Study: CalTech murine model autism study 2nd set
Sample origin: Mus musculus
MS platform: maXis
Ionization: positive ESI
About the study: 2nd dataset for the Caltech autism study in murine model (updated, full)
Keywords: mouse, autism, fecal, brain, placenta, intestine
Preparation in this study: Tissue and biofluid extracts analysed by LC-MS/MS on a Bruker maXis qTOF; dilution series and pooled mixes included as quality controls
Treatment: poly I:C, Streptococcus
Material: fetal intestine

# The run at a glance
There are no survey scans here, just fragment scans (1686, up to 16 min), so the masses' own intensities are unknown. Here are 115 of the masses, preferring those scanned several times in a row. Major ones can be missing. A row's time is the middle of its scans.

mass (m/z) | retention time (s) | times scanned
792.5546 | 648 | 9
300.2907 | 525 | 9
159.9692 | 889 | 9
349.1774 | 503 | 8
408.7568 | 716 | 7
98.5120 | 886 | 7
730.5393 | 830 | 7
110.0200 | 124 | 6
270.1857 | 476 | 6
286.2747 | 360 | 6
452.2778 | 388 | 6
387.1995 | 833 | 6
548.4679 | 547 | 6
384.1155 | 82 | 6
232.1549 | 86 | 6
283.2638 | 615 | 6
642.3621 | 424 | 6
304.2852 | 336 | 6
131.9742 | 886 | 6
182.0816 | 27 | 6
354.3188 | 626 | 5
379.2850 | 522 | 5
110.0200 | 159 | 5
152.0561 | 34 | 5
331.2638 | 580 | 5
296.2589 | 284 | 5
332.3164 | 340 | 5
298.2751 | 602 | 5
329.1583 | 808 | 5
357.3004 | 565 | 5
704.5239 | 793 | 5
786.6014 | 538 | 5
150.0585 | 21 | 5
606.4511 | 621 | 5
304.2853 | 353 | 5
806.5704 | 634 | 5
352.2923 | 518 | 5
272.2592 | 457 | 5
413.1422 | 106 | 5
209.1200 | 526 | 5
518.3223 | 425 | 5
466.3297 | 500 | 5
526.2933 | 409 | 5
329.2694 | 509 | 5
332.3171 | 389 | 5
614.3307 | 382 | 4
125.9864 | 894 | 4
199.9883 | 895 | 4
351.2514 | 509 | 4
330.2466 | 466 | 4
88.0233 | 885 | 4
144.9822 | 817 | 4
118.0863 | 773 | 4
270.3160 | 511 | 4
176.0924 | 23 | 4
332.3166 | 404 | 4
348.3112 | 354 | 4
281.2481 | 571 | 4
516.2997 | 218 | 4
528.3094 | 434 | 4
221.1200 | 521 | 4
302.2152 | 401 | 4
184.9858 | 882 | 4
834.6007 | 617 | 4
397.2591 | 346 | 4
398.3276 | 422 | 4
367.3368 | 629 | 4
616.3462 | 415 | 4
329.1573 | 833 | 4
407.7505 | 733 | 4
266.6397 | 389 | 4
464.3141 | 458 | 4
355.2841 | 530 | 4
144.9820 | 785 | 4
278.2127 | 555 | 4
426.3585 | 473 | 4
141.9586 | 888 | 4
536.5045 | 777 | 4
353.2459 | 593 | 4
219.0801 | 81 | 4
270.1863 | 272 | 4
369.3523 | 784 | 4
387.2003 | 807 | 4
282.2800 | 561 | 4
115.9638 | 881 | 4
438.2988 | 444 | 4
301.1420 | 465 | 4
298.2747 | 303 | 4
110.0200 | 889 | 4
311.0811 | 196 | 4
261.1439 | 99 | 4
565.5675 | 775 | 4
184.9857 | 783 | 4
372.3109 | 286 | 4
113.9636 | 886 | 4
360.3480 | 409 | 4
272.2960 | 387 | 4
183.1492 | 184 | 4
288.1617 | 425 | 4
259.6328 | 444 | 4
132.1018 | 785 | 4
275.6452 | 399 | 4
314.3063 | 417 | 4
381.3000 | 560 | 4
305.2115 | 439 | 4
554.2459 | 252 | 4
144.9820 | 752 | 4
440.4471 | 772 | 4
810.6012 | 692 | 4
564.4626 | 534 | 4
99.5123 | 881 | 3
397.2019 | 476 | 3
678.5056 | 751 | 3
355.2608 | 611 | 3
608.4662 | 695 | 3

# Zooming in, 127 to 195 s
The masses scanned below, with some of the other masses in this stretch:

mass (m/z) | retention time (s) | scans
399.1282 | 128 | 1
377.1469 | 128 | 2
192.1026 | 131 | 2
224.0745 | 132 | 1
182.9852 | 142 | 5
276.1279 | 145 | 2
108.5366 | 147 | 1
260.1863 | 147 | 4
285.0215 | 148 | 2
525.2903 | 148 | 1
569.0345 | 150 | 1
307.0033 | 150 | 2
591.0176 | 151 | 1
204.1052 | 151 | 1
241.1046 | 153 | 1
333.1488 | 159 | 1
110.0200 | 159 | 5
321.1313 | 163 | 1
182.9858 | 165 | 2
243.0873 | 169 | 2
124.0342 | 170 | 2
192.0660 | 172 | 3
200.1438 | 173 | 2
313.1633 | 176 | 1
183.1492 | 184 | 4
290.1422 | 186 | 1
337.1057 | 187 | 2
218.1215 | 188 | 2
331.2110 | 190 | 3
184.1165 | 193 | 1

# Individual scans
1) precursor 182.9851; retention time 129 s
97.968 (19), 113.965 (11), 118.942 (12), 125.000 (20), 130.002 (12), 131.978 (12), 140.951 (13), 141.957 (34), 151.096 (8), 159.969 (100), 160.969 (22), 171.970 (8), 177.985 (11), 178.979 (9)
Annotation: Likely inorganic or metal-containing ion. Confidence 0.80.

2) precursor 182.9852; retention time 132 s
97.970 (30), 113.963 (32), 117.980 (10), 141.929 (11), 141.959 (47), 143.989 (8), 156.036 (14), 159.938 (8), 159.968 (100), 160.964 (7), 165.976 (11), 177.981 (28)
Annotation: Likely inorganic or metal-containing ion. Confidence 0.80.

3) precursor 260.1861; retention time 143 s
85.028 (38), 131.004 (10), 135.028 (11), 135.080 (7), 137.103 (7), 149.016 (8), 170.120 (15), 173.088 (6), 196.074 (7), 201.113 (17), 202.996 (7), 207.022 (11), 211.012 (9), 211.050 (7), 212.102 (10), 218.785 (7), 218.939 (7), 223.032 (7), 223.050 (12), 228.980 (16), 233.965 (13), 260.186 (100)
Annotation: Losses from the precursor: C3H9N to 201.113. Assigned ions: 201.113 C10H17O4+, 135.080 C9H11O+, 85.028 C4H5O2+. Best ion formula, uncertain: C13H26NO4+.

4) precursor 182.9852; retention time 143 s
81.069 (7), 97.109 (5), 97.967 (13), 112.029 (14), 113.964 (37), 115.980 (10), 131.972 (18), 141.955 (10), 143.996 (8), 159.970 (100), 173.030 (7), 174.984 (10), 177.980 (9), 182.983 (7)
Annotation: Likely inorganic or metal-containing ion. Confidence 0.80.

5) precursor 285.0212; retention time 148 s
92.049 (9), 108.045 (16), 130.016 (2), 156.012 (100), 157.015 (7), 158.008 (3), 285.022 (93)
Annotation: Peaks explained: 156.012 C6H6NO2S+, 108.045 C6H6NO+, 92.049 C6H6N+. [M+H]+ of Sulfachloropyridazine (C10H9ClN4O2S); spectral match. Nc1ccc(S(=O)(=O)Nc2ccc(Cl)nn2)cc1 The isomer Sulfaclozine (Nc1ccc(S(=O)(=O)Nc2cncc(Cl)n2)cc1) fits about as well. Class: Benzenoids / Benzene and substituted derivatives.

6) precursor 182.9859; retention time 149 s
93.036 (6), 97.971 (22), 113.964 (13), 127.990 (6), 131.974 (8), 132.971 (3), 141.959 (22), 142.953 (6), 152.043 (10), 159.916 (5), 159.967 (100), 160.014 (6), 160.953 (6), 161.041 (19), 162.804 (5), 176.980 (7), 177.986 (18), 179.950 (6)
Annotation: Likely inorganic or metal-containing ion. Confidence 0.80.

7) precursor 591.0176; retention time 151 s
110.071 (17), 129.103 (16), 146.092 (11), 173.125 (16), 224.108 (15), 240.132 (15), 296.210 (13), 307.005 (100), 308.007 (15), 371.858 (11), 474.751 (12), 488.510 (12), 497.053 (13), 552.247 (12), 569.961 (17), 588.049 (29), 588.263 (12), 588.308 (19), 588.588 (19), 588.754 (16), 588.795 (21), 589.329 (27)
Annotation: Appears at about the same time as scan 5, and together they fit one molecule, C10H9ClN4O2S, as [M+H]+ there and [2M+Na]+ here. So this ion is probably C20H18Cl2N8NaO4S2+.

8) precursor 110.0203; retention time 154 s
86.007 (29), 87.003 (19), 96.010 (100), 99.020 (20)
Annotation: Likely inorganic or metal-containing ion. This scan alone may not settle the call. Confidence 0.90.

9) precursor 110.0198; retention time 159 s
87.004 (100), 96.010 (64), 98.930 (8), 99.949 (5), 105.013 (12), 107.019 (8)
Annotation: Likely inorganic or metal-containing ion. This scan alone may not settle the call. Confidence 0.79.

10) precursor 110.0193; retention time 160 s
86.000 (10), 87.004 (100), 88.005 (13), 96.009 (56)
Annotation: Likely inorganic or metal-containing ion. This scan alone may not settle the call. Confidence 0.80.

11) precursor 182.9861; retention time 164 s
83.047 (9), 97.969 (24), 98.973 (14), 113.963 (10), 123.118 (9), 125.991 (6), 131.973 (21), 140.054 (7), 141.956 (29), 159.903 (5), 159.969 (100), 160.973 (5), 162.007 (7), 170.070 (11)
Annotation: Likely inorganic or metal-containing ion. Confidence 0.80.

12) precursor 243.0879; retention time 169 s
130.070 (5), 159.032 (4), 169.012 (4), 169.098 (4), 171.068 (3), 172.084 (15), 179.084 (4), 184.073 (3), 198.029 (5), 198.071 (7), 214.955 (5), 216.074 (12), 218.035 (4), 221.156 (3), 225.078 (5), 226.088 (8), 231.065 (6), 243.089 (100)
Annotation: Losses from the precursor: H2O to 225.078, C2H7N to 198.029. No formula scored well. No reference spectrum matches.

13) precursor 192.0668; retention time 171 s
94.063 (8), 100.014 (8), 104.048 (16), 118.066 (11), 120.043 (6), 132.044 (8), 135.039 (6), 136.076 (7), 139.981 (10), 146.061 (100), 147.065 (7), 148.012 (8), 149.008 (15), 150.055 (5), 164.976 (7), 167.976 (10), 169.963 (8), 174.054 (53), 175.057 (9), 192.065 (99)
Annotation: Losses from the precursor: CH2O2 to 146.061, C2H2O3 to 118.066. Low-mass fragments fit 118.066 C8H8N+. No formula scored well. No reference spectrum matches.

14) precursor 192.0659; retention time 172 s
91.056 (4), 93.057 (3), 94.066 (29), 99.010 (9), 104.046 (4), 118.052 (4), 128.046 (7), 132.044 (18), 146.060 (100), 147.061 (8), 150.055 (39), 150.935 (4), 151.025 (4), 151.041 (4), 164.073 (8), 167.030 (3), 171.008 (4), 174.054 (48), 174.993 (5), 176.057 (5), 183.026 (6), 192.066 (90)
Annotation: Losses from the precursor: H2O to 174.054, C2H2O to 150.055, CH2O2 to 146.060, C2H4O2 to 132.044. Fragment formulas: 174.054 C10H8NO2+, 150.055 C8H8NO2+, 146.060 C9H8NO+, 132.044 C8H6NO+, 94.066 C6H8N+. Likely formula C10H9NO3 ([M+H]+, ion C10H10NO3+). Confidence 0.85.

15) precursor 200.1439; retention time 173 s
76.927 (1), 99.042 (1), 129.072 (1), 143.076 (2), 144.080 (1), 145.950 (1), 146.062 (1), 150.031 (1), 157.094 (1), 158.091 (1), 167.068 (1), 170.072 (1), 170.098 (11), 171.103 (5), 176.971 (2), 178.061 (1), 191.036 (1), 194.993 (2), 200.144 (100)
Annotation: The ion is C14H18N+. This scan alone may not settle the call.

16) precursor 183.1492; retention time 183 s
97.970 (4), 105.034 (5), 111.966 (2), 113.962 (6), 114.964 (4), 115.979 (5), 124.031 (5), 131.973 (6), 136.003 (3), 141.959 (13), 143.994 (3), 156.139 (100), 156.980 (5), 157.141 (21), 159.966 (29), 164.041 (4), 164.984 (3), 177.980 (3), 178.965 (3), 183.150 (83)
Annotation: The ion is C10H19N2O+. This scan alone may not settle the call.

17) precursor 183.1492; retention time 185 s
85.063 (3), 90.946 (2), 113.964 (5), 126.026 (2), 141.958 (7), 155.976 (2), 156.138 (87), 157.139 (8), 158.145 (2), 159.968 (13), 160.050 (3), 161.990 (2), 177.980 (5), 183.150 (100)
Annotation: Losses from the precursor: HCN to 156.138. Likely formula C10H18N2O ([M+H]+, ion C10H19N2O+). This scan alone may not settle the call. Confidence 0.86.

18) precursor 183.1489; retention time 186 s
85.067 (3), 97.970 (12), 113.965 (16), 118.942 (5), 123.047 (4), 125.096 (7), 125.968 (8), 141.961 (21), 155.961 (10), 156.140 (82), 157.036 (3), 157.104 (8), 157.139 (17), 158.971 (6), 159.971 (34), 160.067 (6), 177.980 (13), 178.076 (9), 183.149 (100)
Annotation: The ion is C10H19N2O+. This scan alone may not settle the call.

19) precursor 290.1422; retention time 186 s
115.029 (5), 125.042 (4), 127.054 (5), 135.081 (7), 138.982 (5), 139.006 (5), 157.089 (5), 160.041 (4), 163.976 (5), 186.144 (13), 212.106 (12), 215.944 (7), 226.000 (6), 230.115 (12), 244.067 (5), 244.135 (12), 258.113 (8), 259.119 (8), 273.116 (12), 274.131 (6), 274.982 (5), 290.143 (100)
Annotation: Losses from the precursor: NH3 to 273.116. Low-mass fragments fit 127.054 C10H7+. No formula scored well. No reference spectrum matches.

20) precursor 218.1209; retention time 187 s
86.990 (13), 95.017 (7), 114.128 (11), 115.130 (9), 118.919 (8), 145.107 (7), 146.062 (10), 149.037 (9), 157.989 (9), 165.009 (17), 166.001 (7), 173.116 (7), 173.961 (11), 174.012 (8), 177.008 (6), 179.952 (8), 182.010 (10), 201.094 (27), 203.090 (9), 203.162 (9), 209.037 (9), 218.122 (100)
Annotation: Losses from the precursor: NH3 to 201.094. Best ion formula, uncertain: C10H20NO2S+. The call may need more than this one scan.

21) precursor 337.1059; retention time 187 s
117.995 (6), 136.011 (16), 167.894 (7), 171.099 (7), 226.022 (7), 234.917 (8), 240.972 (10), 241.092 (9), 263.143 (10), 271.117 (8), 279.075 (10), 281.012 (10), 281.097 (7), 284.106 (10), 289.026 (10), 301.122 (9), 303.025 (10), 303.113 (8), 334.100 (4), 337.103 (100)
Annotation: Best ion formula, uncertain: C18H18NaO5+. Another ion of the same compound would help confirm this.

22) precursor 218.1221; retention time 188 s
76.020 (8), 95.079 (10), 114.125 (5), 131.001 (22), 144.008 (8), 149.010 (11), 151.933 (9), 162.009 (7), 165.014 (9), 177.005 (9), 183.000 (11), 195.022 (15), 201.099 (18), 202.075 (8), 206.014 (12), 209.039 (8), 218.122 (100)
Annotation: Best ion formula, uncertain: C10H20NO2S+. The call may need more than this one scan.

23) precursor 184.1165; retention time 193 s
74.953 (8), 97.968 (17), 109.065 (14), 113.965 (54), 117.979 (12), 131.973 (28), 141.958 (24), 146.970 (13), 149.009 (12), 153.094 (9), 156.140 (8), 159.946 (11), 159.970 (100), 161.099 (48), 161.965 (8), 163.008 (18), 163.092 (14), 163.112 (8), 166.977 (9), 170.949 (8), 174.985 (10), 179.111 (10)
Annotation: No formula scored well. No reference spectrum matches.

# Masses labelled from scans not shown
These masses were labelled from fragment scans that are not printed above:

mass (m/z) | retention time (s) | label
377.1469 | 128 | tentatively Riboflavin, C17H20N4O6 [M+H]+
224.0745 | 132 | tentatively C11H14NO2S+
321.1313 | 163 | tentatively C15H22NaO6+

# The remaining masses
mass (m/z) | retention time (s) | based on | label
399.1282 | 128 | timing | probably [M+Na]+ of the molecule that gives 377.1469 (tentatively Riboflavin)
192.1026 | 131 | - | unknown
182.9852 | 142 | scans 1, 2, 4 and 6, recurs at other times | probably an inorganic or metal-containing ion (perhaps background, or a peak's tail)
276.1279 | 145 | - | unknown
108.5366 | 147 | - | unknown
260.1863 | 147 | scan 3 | tentatively C13H26NO4+
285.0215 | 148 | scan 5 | putatively Sulfachloropyridazine or an isomer, C10H9ClN4O2S [M+H]+, often an added standard
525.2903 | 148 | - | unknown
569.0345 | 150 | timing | probably [2M+H]+ of the molecule that gives 285.0215 (putatively Sulfachloropyridazine or an isomer), often an added standard
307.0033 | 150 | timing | probably [M+Na]+ of the molecule that gives 285.0215 (putatively Sulfachloropyridazine or an isomer), often an added standard
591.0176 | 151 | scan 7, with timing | probably [2M+Na]+ of the molecule that gives 285.0215 (putatively Sulfachloropyridazine or an isomer), often an added standard
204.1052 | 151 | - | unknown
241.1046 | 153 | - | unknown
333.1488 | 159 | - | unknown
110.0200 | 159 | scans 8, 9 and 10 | probably an inorganic or metal-containing ion
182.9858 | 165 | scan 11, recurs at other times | probably an inorganic or metal-containing ion (perhaps background, or a peak's tail)
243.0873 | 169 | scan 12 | unknown
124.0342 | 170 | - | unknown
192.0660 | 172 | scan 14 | probably C10H9NO3 [M+H]+
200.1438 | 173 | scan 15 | probably C14H18N+
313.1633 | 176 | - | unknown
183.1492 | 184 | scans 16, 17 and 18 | probably C10H18N2O [M+H]+
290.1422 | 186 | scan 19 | unknown
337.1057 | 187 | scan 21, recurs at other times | tentatively C18H18NaO5+ (perhaps background, or a peak's tail)
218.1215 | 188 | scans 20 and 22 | tentatively C10H20NO2S+
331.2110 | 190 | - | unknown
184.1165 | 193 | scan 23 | unknown

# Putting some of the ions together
- At 128 s, 2 masses probably come from one molecule, tentatively Riboflavin (C17H20N4O6): 377.1469 [M+H]+ and 399.1282 [M+Na]+.
- At 148 s, 4 masses probably come from one molecule, putatively Sulfachloropyridazine or an isomer (C10H9ClN4O2S), often an added standard: 285.0215 [M+H]+, 307.0033 [M+Na]+, 569.0345 [2M+H]+ and 591.0176 [2M+Na]+.